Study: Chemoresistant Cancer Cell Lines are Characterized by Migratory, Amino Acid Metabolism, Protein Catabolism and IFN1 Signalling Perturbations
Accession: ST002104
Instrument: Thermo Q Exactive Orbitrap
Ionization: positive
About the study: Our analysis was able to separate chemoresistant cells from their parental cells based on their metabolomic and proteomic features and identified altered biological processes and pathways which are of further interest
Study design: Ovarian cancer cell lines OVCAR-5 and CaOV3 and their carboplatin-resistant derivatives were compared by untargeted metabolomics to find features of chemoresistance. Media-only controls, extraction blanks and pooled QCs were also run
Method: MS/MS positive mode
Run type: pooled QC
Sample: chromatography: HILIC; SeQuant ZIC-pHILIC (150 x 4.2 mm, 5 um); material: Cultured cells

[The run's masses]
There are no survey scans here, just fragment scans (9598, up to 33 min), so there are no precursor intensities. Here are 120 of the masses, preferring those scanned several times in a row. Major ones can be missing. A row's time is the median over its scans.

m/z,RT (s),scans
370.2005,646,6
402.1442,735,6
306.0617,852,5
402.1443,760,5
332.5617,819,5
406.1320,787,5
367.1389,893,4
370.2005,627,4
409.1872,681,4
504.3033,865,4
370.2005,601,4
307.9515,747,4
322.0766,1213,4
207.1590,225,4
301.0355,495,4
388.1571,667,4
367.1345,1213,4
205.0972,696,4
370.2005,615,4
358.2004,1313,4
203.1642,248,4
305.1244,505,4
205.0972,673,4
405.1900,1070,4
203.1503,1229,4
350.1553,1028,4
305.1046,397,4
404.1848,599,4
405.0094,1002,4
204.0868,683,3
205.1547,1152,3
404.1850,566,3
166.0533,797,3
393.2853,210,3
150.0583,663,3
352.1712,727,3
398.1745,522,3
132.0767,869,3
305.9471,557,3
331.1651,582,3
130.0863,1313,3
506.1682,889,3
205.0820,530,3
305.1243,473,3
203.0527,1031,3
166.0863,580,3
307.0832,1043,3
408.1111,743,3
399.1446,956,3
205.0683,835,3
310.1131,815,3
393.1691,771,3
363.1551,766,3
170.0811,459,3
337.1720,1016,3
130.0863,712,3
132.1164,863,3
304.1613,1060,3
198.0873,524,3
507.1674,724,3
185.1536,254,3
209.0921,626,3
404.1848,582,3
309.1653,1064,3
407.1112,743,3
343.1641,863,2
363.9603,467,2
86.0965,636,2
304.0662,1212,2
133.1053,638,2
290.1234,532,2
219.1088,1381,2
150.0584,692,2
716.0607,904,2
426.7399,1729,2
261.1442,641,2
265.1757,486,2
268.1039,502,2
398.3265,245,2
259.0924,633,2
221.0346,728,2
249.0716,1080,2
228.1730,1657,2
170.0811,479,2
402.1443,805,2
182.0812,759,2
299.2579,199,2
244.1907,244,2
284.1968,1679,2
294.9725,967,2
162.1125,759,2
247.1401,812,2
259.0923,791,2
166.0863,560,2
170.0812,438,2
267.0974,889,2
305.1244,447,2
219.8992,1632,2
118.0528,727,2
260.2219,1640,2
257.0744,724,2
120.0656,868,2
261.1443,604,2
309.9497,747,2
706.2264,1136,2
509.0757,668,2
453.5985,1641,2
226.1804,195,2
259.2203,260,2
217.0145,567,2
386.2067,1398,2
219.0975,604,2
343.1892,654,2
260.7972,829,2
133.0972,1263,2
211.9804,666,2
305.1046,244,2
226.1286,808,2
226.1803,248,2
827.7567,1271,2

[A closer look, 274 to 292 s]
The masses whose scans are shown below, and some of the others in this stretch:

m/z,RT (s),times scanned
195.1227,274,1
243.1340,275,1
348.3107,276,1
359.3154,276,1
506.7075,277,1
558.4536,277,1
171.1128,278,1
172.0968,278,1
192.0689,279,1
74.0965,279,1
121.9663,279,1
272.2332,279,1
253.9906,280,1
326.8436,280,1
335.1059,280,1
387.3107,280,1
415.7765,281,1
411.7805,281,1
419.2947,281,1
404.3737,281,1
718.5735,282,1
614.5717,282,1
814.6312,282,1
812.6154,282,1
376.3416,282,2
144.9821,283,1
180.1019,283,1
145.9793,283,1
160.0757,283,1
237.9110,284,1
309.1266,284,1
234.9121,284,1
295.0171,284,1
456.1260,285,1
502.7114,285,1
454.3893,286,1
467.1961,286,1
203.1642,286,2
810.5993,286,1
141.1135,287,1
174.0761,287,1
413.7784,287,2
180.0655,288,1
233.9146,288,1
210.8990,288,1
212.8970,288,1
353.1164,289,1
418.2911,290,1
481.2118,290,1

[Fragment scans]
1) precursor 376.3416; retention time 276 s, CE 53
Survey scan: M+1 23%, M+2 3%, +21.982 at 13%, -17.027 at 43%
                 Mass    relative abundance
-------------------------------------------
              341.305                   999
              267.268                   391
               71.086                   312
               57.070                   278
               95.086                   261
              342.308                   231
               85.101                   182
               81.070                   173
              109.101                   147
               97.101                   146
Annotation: Level 3: C21H42O4 | [M+NH4]+ | MG 18:0 or isomer. Branching and the place of the chain on the backbone are not determined.
Annotated peaks:
71.086 C5H11+
81.070 C6H9+
85.101 C6H13+
95.086 C7H11+
97.101 C7H13+
109.101 C8H13+
267.268 C18H35O+
341.305 C21H41O3+ (loss of H2O + NH3)

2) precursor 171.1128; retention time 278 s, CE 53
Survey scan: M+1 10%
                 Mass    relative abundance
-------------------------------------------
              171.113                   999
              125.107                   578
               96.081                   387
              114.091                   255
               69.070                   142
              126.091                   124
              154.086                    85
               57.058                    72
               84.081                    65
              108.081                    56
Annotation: Composition C8H15N2O2+; not identified further.
Annotated peaks:
69.070 C5H9+
84.081 C5H10N+ (loss of C3H5NO2)
96.081 C6H10N+ (loss of C2H5NO2)
108.081 C7H10N+ (loss of CH5NO2)
114.091 C6H12NO+ (loss of C2H3NO)
125.107 C7H13N2+ (loss of CH2O2)
126.091 C7H12NO+ (loss of CH3NO)
154.086 C8H12NO2+ (loss of NH3)
171.113 precursor

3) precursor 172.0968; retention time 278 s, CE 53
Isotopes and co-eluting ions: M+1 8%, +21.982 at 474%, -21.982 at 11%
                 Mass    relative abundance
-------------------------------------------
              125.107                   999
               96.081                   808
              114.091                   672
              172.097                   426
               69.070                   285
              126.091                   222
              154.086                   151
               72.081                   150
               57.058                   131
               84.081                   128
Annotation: Composition C8H14NO3+; not identified further.
Annotated peaks:
69.070 C5H9+
72.081 C4H10N+
84.081 C5H10N+ (loss of C3H4O3)
96.081 C6H10N+ (loss of C2H4O3)
114.091 C6H12NO+ (loss of C2H2O2)
126.091 C7H12NO+ (loss of CH2O2)
154.086 C8H12NO2+ (loss of H2O)
172.097 precursor

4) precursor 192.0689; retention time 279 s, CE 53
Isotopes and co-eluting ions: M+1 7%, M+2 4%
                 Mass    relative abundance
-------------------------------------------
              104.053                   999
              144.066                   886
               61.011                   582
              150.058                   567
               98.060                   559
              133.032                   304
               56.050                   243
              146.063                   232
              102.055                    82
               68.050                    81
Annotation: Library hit: N-acetyl-dl-methionine; C7H13NO3S; [M+H]+; N(C(C)=O)C(CCSC)C(=O)O. The spectrum does not separate it from CCCC(=O)NC(CS)C(=O)O.
Annotated peaks:
56.050 C3H6N+
61.011 C2H5S+
98.060 C5H8NO+ (loss of C2H6O2S)
102.055 C4H8NO2+ (loss of C3H6OS)
104.053 C4H10NS+ (loss of C3H4O3)
133.032 C5H9O2S+ (loss of C2H5NO)
144.066 C6H10NO3+ (loss of CH4S)
146.063 C6H12NOS+ (loss of CH2O2)
150.058 C5H12NO2S+ (loss of C2H2O)

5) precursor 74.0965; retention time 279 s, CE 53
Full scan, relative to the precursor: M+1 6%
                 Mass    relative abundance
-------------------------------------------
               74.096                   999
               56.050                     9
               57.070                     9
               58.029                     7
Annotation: Composition C4H12N+; not identified further.

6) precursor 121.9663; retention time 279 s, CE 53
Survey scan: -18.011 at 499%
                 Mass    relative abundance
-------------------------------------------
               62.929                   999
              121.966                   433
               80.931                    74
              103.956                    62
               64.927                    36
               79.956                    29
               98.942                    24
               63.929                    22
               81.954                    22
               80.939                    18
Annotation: Likely inorganic or metal-containing ion.

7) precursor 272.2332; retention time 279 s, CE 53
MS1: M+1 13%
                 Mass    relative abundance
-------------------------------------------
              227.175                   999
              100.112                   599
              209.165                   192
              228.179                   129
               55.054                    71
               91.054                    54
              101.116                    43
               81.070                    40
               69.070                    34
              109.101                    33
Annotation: Tentative composition C14H30N3O2+. The call may need more than this one scan.
Annotated peaks:
55.054 C4H7+
81.070 C6H9+
91.054 C7H7+
100.112 C6H14N+
209.165 C12H21N2O+
227.175 C12H23N2O2+ (loss of C2H7N)
Ranked candidates for C14H29N3O2 [M+H]+:
0.10 CCCCC(=O)NCCCCNCCCNC(C)=O (in silico)
0.03 CCCCC(=O)NCCCNCCCCNC(C)=O (in silico)
0.87 none of these

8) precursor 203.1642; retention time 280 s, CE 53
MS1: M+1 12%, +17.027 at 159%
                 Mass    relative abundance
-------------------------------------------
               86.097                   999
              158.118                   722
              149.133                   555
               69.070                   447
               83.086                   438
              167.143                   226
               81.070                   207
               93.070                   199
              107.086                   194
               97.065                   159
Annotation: Neutral losses: 2 H2O to 167.143, 3 H2O to 149.133. Low-mass fragments fit 158.118 C8H16NO2+, 83.086 C6H11+, 69.070 C5H9+. No confident formula. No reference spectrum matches.

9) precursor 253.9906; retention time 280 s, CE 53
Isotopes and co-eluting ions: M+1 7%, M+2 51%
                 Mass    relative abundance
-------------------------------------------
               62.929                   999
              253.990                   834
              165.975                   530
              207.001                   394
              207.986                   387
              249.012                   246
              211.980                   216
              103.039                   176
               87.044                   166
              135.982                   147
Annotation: Neutral losses: C2H2O to 211.980, CH2O2 to 207.986. No confident formula. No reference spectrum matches.

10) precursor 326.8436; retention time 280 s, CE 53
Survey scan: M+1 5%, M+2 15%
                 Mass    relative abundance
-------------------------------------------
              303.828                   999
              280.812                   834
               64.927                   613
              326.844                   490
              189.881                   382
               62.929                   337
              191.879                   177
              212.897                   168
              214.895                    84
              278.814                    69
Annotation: Likely inorganic or metal-containing ion.

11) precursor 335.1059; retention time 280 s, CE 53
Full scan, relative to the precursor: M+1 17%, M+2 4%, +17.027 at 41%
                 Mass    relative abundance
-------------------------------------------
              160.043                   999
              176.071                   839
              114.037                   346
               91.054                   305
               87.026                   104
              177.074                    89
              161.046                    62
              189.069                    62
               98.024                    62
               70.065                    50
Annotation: [M+H]+ of Penicillin G (C16H18N2O4S); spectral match. CC1(C)SC2C(NC(=O)Cc3ccccc3)C(=O)N2C1C(=O)O.
Annotated peaks:
70.065 C4H8N+
87.026 C4H7S+
91.054 C7H7+ benzyl/tropylium
98.024 C4H4NO2+
114.037 C5H8NS+
160.043 C6H10NO2S+
176.071 C10H10NO2+

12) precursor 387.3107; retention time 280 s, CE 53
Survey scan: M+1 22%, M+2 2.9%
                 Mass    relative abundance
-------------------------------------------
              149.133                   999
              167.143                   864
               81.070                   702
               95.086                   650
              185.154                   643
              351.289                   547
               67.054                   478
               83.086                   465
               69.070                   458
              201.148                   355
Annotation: C22H43O5+; most likely C22H42O5 as [M+H]+. No structure assigned.
Annotated peaks:
67.054 C5H7+
69.070 C5H9+
81.070 C6H9+
83.086 C6H11+
95.086 C7H11+
149.133 C11H17+
167.143 C11H19O+
185.154 C11H21O2+
201.148 C11H21O3+
351.289 C22H39O3+ (loss of 2 H2O)

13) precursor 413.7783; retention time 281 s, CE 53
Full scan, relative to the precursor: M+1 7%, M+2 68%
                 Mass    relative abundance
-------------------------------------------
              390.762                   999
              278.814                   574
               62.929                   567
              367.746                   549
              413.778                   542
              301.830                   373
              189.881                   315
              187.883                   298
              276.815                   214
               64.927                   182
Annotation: Likely inorganic or metal-containing ion.

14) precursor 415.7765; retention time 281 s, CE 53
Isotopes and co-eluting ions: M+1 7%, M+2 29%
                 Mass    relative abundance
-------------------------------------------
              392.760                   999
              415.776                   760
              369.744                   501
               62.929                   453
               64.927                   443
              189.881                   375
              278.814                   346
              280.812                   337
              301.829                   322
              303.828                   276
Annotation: Likely inorganic or metal-containing ion.

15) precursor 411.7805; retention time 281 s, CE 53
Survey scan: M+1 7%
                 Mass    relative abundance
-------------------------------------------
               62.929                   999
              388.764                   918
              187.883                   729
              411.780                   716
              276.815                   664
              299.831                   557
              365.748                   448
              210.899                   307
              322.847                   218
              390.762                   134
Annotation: Likely inorganic or metal-containing ion.

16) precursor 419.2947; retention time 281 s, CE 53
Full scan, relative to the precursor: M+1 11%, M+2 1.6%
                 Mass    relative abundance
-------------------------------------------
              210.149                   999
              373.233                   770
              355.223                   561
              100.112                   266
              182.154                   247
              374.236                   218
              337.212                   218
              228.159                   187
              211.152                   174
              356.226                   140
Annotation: The ion at 210.149 would be the monomer if this is a proton-bound dimer. Low-mass fragments fit 100.112 C6H14N+. No confident formula. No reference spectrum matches.

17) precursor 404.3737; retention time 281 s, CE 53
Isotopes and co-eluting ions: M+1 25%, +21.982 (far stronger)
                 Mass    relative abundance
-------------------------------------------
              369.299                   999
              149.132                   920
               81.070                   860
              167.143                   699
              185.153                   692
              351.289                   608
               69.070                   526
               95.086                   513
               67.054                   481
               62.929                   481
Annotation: Low-mass fragments fit 167.143 C11H19O+, 149.132 C11H17+, 95.086 C7H11+, 81.070 C6H9+, 69.070 C5H9+, 67.054 C5H7+. No confident formula. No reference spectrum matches.

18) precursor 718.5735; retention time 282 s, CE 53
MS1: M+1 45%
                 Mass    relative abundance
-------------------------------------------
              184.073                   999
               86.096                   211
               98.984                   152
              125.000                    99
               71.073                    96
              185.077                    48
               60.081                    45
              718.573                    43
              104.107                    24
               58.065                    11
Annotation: ether phosphatidylcholine; PC O-32:1; C40H80NO7P; [M+H]+.
Annotated peaks:
60.081 C3H10N+
86.096 C5H12N+
98.984 H4O4P+
125.000 C2H6O4P+
184.073 C5H15NO4P+
718.573 precursor

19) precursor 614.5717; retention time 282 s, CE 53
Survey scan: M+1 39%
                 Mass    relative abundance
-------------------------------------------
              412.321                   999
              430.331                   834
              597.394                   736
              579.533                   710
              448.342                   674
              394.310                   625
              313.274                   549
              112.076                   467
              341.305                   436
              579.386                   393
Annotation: Tentative composition C37H76NO5+.

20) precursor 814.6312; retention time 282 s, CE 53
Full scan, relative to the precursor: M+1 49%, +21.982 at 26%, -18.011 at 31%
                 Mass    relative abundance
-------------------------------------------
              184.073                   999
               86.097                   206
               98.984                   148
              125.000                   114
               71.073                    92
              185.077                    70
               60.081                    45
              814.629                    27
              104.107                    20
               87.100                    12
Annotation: phosphatidylcholine; PC 38:2; C46H88NO8P; [M+H]+.
Annotated peaks:
60.081 C3H10N+
86.097 C5H12N+
98.984 H4O4P+
125.000 C2H6O4P+
184.073 C5H15NO4P+
814.629 precursor

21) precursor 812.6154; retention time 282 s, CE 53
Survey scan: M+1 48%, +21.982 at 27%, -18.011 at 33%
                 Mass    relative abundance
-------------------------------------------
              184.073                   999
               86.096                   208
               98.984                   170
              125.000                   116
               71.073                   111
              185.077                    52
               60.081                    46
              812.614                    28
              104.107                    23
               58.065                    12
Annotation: [M+H]+ of PC 38:3, C46H86NO8P (rule-based lipid annotation).
Annotated peaks:
60.081 C3H10N+
86.096 C5H12N+
98.984 H4O4P+
125.000 C2H6O4P+
184.073 C5H15NO4P+
812.614 precursor

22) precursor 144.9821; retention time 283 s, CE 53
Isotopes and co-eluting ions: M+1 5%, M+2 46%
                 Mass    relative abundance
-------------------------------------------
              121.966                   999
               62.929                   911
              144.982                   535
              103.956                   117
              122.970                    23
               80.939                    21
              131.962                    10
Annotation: Likely inorganic or metal-containing ion.

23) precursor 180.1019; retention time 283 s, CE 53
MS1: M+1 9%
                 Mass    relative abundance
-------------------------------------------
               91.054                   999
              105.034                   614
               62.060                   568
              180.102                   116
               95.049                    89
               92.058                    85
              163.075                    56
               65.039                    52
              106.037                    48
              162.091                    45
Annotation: C10H14NO2+; most likely C10H13NO2 as [M+H]+. No structure assigned. Likely class: Benzene and substituted derivatives.
Annotated peaks:
62.060 C2H8NO+
65.039 C5H5+
91.054 C7H7+ (loss of C3H7NO2)
95.049 C6H7O+ (loss of C4H7NO)
105.034 C7H5O+ (loss of C3H9NO)
162.091 C10H12NO+ (loss of H2O)
163.075 C10H11O2+ (loss of NH3)
180.102 precursor
Ranked candidates for C10H13NO2 [M+H]+:
0.43 2-aminoethyl 2-phenylacetate, NCCOC(=O)Cc1ccccc1
0.05 N-(2-hydroxyethyl)-2-phenylacetamide, O=C(Cc1ccccc1)NCCO
0.52 none of these

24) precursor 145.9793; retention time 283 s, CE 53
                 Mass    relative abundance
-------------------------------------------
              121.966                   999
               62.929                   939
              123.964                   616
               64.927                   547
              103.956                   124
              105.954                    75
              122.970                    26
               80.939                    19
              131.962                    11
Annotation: Likely inorganic or metal-containing ion. The spectrum may be mixed.

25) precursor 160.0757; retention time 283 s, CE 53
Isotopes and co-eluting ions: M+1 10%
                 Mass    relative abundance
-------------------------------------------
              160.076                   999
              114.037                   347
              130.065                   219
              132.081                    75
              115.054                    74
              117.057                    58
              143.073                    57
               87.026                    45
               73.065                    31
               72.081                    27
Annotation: Tentative composition C10H10NO+.
Annotated peaks:
115.054 C9H7+ (loss of CH3NO)
117.057 C8H7N+•
130.065 C9H8N+ (loss of CH2O)
132.081 C9H10N+ (loss of CO)
143.073 C10H9N+•
160.076 precursor
Ranked candidates for C10H9NO [M+H]+:
0.27 quinolin-4-ylmethanol, OCc1ccnc2ccccc12
0.73 none of these

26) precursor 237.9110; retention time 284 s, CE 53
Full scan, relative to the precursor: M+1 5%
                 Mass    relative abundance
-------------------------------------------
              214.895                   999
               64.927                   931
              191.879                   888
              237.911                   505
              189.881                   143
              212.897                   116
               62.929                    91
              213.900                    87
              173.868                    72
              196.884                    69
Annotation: Likely inorganic or metal-containing ion.

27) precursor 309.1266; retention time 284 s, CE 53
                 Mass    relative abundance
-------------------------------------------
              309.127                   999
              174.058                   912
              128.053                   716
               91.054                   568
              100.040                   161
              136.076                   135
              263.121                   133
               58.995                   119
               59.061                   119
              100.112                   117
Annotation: Composition C15H21N2O3S+; not identified further.
Annotated peaks:
58.995 C2H3S+
59.061 C2H7N2+
91.054 C7H7+
100.040 C4H6NO2+
100.112 C6H14N+
128.053 C6H10NS+
136.076 C8H10NO+
174.058 C7H12NO2S+
263.121 C14H19N2OS+ (loss of CH2O2)
309.127 precursor

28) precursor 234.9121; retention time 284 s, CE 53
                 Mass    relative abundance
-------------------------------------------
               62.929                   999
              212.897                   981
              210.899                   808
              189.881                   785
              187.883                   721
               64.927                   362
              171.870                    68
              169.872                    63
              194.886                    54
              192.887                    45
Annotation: Likely inorganic or metal-containing ion. The spectrum may be mixed.

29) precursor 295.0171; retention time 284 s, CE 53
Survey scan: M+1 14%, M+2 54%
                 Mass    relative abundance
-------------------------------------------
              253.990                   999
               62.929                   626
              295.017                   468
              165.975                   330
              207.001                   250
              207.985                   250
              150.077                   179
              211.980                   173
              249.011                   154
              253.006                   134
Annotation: Neutral losses: C2H2O to 253.006, CH2O2 to 249.011, C5H7NO3 to 165.975. No confident formula. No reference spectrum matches.

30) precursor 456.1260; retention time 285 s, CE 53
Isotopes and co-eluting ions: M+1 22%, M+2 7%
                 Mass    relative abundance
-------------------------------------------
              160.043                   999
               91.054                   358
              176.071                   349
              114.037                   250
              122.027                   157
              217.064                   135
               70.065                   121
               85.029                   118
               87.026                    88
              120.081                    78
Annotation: C19H26N3O6S2+; most likely C19H25N3O6S2 as [M+H]+. No structure assigned. Likely class: Carboxylic acids and derivatives.
Annotated peaks:
70.065 C4H8N+
85.029 C4H5O2+
87.026 C4H7S+
91.054 C7H7+
114.037 C5H8NS+
120.081 C8H10N+
122.027 C3H8NO2S+
160.043 C6H10NO2S+
176.071 C10H10NO2+
Ranked candidates for C19H25N3O6S2 [M+H]+:
0.47 benzylpenicilloyl-cysteine, CC1(C)SC(C(NC(=O)Cc2ccccc2)C(=O)NC(CS)C(=O)O)NC1C(=O)O
0.53 none of these

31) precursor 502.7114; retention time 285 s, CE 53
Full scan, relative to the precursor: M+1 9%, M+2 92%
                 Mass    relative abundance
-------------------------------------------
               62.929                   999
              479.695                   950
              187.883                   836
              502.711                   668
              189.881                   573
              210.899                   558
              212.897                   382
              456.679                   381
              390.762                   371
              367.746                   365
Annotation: Likely inorganic or metal-containing ion.

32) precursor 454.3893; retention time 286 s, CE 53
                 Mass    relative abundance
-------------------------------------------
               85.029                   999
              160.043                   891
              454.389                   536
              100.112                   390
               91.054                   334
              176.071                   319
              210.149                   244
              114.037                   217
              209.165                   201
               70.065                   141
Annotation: Tentative composition C27H52NO4+. The call may need more than this one scan. The spectrum may be mixed.
Annotated peaks:
70.065 C4H8N+
85.029 C4H5O2+
91.054 C7H7+
100.112 C6H14N+
210.149 C12H20NO2+
454.389 precursor

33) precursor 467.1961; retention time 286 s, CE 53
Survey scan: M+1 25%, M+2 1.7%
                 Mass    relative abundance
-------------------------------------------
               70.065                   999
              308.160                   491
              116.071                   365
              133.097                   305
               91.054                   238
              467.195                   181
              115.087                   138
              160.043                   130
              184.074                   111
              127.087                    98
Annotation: Low-mass fragments fit 133.097 C5H13N2O2+, 127.087 C6H11N2O+, 116.071 C5H10NO2+, 115.087 C5H11N2O+, 91.054 C7H7+, 70.065 C4H8N+. Formula candidates: C21H31N4O6S+ 0.37. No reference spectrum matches.

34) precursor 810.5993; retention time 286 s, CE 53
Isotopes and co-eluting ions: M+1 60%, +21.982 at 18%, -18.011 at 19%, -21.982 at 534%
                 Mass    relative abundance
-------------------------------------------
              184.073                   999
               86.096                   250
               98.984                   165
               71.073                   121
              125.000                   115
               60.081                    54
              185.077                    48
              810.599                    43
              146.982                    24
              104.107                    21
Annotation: C46H85NO8P+; most likely C46H84NO8P as [M+H]+. No structure assigned. Likely class: Glycerophospholipids.
Annotated peaks:
60.081 C3H10N+
86.096 C5H12N+
98.984 H4O4P+
125.000 C2H6O4P+
184.073 C5H15NO4P+
810.599 precursor

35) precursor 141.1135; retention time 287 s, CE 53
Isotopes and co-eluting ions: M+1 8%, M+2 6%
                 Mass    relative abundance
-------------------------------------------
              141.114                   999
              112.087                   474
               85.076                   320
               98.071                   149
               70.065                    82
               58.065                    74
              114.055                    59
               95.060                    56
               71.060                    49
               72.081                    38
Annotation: [M+H]+ of C6H12N4; probably Methenamine, C1N2CN3CN1CN(C2)C3 or a near isomer.
Annotated peaks:
58.065 C3H8N+ (loss of C3H5N3)
70.065 C4H8N+ (loss of C2H5N3)
71.060 C3H7N2+ (loss of C3H6N2)
72.081 C4H10N+ (loss of C2H3N3)
85.076 C4H9N2+ (loss of C2H4N2)
95.060 C5H7N2+ (loss of CH6N2)
98.071 C4H8N3+ (loss of C2H5N)
112.087 C5H10N3+ (loss of CH3N)
141.114 precursor
Ranked candidates for C6H12N4 [M+H]+:
0.43 Methenamine, C1N2CN3CN1CN(C2)C3
0.57 none of these

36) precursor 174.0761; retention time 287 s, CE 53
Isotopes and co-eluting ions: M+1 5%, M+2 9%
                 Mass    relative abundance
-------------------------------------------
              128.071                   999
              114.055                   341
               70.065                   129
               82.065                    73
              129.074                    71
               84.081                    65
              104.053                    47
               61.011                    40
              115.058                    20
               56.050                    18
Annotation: C7H12NO4+; most likely C7H11NO4 as [M+H]+. No structure assigned.
Annotated peaks:
70.065 C4H8N+
82.065 C5H8N+ (loss of C2H4O4)
84.081 C5H10N+ (loss of C2H2O4)
114.055 C5H8NO2+ (loss of C2H4O2)
128.071 C6H10NO2+ (loss of CH2O2)

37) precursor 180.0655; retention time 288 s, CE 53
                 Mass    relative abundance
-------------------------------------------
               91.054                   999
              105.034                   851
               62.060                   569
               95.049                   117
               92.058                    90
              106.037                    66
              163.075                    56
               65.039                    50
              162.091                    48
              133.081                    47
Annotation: Tentative composition C9H10NO3+. The call may need more than this one scan. The spectrum may be mixed.
Annotated peaks:
65.039 C5H5+
91.054 C7H7+ (loss of C2H3NO3)
95.049 C6H7O+ (loss of C3H3NO2)
105.034 C7H5O+ (loss of C2H5NO2)

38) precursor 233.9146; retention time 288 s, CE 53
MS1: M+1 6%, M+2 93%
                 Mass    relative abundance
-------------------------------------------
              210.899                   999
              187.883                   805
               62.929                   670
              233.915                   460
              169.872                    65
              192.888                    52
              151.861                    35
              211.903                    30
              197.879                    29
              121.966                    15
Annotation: Likely inorganic or metal-containing ion.

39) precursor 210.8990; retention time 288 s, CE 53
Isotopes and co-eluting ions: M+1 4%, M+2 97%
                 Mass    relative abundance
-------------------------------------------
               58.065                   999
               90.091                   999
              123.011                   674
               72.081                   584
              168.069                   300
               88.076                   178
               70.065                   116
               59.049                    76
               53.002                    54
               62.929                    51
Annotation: No confident formula. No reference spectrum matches.

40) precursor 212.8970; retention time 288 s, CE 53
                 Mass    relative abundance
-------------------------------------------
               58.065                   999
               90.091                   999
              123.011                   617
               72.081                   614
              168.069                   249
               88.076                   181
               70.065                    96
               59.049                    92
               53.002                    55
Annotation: No confident formula. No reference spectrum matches. The spectrum may be mixed.

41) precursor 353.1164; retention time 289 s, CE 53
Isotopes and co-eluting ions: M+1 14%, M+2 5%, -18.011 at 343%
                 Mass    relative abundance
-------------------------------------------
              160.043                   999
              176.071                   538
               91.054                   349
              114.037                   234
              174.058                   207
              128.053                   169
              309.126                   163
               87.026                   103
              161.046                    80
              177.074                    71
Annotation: Tentative composition C16H21N2O5S+.
Annotated peaks:
87.026 C4H7S+
91.054 C7H7+
114.037 C5H8NS+
128.053 C6H10NS+
160.043 C6H10NO2S+
174.058 C7H12NO2S+
176.071 C10H10NO2+
309.126 C15H21N2O3S+ (loss of CO2)
Ranked candidates for C16H20N2O5S [M+H]+:
0.31 Benzylpenicilloic acid, CC1(C)SC(C(NC(=O)Cc2ccccc2)C(=O)O)NC1C(=O)O
0.18 CC1(C)C(C(=O)O)N2C(=O)C(NC(=O)Cc3ccccc3)C2[SH]1O
0.51 none of these

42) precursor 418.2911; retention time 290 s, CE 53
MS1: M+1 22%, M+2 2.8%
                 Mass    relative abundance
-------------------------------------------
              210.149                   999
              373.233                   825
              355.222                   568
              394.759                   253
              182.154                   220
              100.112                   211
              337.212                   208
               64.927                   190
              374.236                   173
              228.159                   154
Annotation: Neutral losses: C2H7N to 373.233. Formula candidates: C20H40N3O6+ 0.67. If right, neutral C20H39N3O6, [M+H]+. Assuming C20H40N3O6+: assigned product ions: 373.233 C18H33N2O6+, 355.222 C18H31N2O5+, 337.212 C18H29N2O4+, 228.159 C12H22NO3+, 210.149 C12H20NO2+, 182.154 C11H20NO+, 100.112 C6H14N+. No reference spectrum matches.

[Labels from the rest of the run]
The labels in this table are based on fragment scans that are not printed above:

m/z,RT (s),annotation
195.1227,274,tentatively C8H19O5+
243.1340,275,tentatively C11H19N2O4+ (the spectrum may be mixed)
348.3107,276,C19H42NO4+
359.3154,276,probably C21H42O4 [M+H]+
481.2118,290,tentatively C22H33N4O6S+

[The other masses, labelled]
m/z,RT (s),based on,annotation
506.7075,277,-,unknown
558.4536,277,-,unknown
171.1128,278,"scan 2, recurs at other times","C8H15N2O2+ (perhaps background, or a peak's tail)"
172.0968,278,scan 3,C8H14NO3+
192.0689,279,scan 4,"putatively N-acetyl-dl-methionine or an isomer, C7H13NO3S [M+H]+"
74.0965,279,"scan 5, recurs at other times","probably C4H12N+ (perhaps background, or a peak's tail)"
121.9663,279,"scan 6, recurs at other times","probably an inorganic or metal-containing ion (perhaps background, or a peak's tail)"
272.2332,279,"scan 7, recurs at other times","tentatively C14H30N3O2+ (perhaps background, or a peak's tail)"
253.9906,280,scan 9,unknown
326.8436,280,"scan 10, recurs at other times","probably an inorganic or metal-containing ion (perhaps background, or a peak's tail)"
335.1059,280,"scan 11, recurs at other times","putatively Penicillin G, C16H18N2O4S [M+H]+ (perhaps background, or a peak's tail)"
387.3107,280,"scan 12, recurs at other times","probably C22H42O5 [M+H]+ (perhaps background, or a peak's tail)"
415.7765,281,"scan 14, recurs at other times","probably an inorganic or metal-containing ion (perhaps background, or a peak's tail)"
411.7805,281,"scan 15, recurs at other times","probably an inorganic or metal-containing ion (perhaps background, or a peak's tail)"
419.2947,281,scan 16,unknown
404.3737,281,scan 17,unknown
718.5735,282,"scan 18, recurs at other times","PC O-32:1, C40H80NO7P [M+H]+ (perhaps background, or a peak's tail)"
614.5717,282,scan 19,tentatively C37H76NO5+
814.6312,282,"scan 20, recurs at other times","PC 38:2, C46H88NO8P [M+H]+ (perhaps background, or a peak's tail)"
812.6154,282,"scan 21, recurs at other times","PC 38:3, C46H86NO8P [M+H]+ (perhaps background, or a peak's tail)"
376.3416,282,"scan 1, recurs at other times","tentatively MG 18:0 or an isomer, C21H42O4 [M+NH4]+ (perhaps background, or a peak's tail)"
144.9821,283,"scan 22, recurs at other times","probably an inorganic or metal-containing ion (perhaps background, or a peak's tail)"
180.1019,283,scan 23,probably C10H13NO2 [M+H]+
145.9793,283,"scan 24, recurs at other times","probably an inorganic or metal-containing ion (perhaps background, or a peak's tail)"
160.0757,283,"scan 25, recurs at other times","tentatively C10H10NO+ (perhaps background, or a peak's tail)"
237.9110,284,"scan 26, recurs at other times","probably an inorganic or metal-containing ion (perhaps background, or a peak's tail)"
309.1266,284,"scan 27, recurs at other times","C15H21N2O3S+ (perhaps background, or a peak's tail)"
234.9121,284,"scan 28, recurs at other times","probably an inorganic or metal-containing ion (perhaps background, or a peak's tail)"
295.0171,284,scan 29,unknown
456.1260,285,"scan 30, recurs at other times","probably C19H25N3O6S2 [M+H]+ (perhaps background, or a peak's tail)"
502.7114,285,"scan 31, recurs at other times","probably an inorganic or metal-containing ion (perhaps background, or a peak's tail)"
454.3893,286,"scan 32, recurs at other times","tentatively C27H52NO4+ (the spectrum may be mixed) (perhaps background, or a peak's tail)"
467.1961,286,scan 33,unknown
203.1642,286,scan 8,unknown
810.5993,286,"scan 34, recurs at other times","probably C46H84NO8P [M+H]+ (perhaps background, or a peak's tail)"
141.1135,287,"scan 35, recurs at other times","likely Methenamine or an isomer, C6H12N4 [M+H]+, usually a lab contaminant (perhaps background, or a peak's tail)"
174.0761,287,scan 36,probably C7H11NO4 [M+H]+
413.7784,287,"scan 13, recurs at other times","probably an inorganic or metal-containing ion (perhaps background, or a peak's tail)"
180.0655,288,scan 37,tentatively C9H10NO3+ (the spectrum may be mixed)
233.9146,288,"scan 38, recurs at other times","probably an inorganic or metal-containing ion (perhaps background, or a peak's tail)"
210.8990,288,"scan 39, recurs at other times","unknown (perhaps background, or a peak's tail)"
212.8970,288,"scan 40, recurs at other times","unknown (perhaps background, or a peak's tail)"
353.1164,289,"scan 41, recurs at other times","tentatively C16H21N2O5S+ (perhaps background, or a peak's tail)"
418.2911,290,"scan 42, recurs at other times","unknown (perhaps background, or a peak's tail)"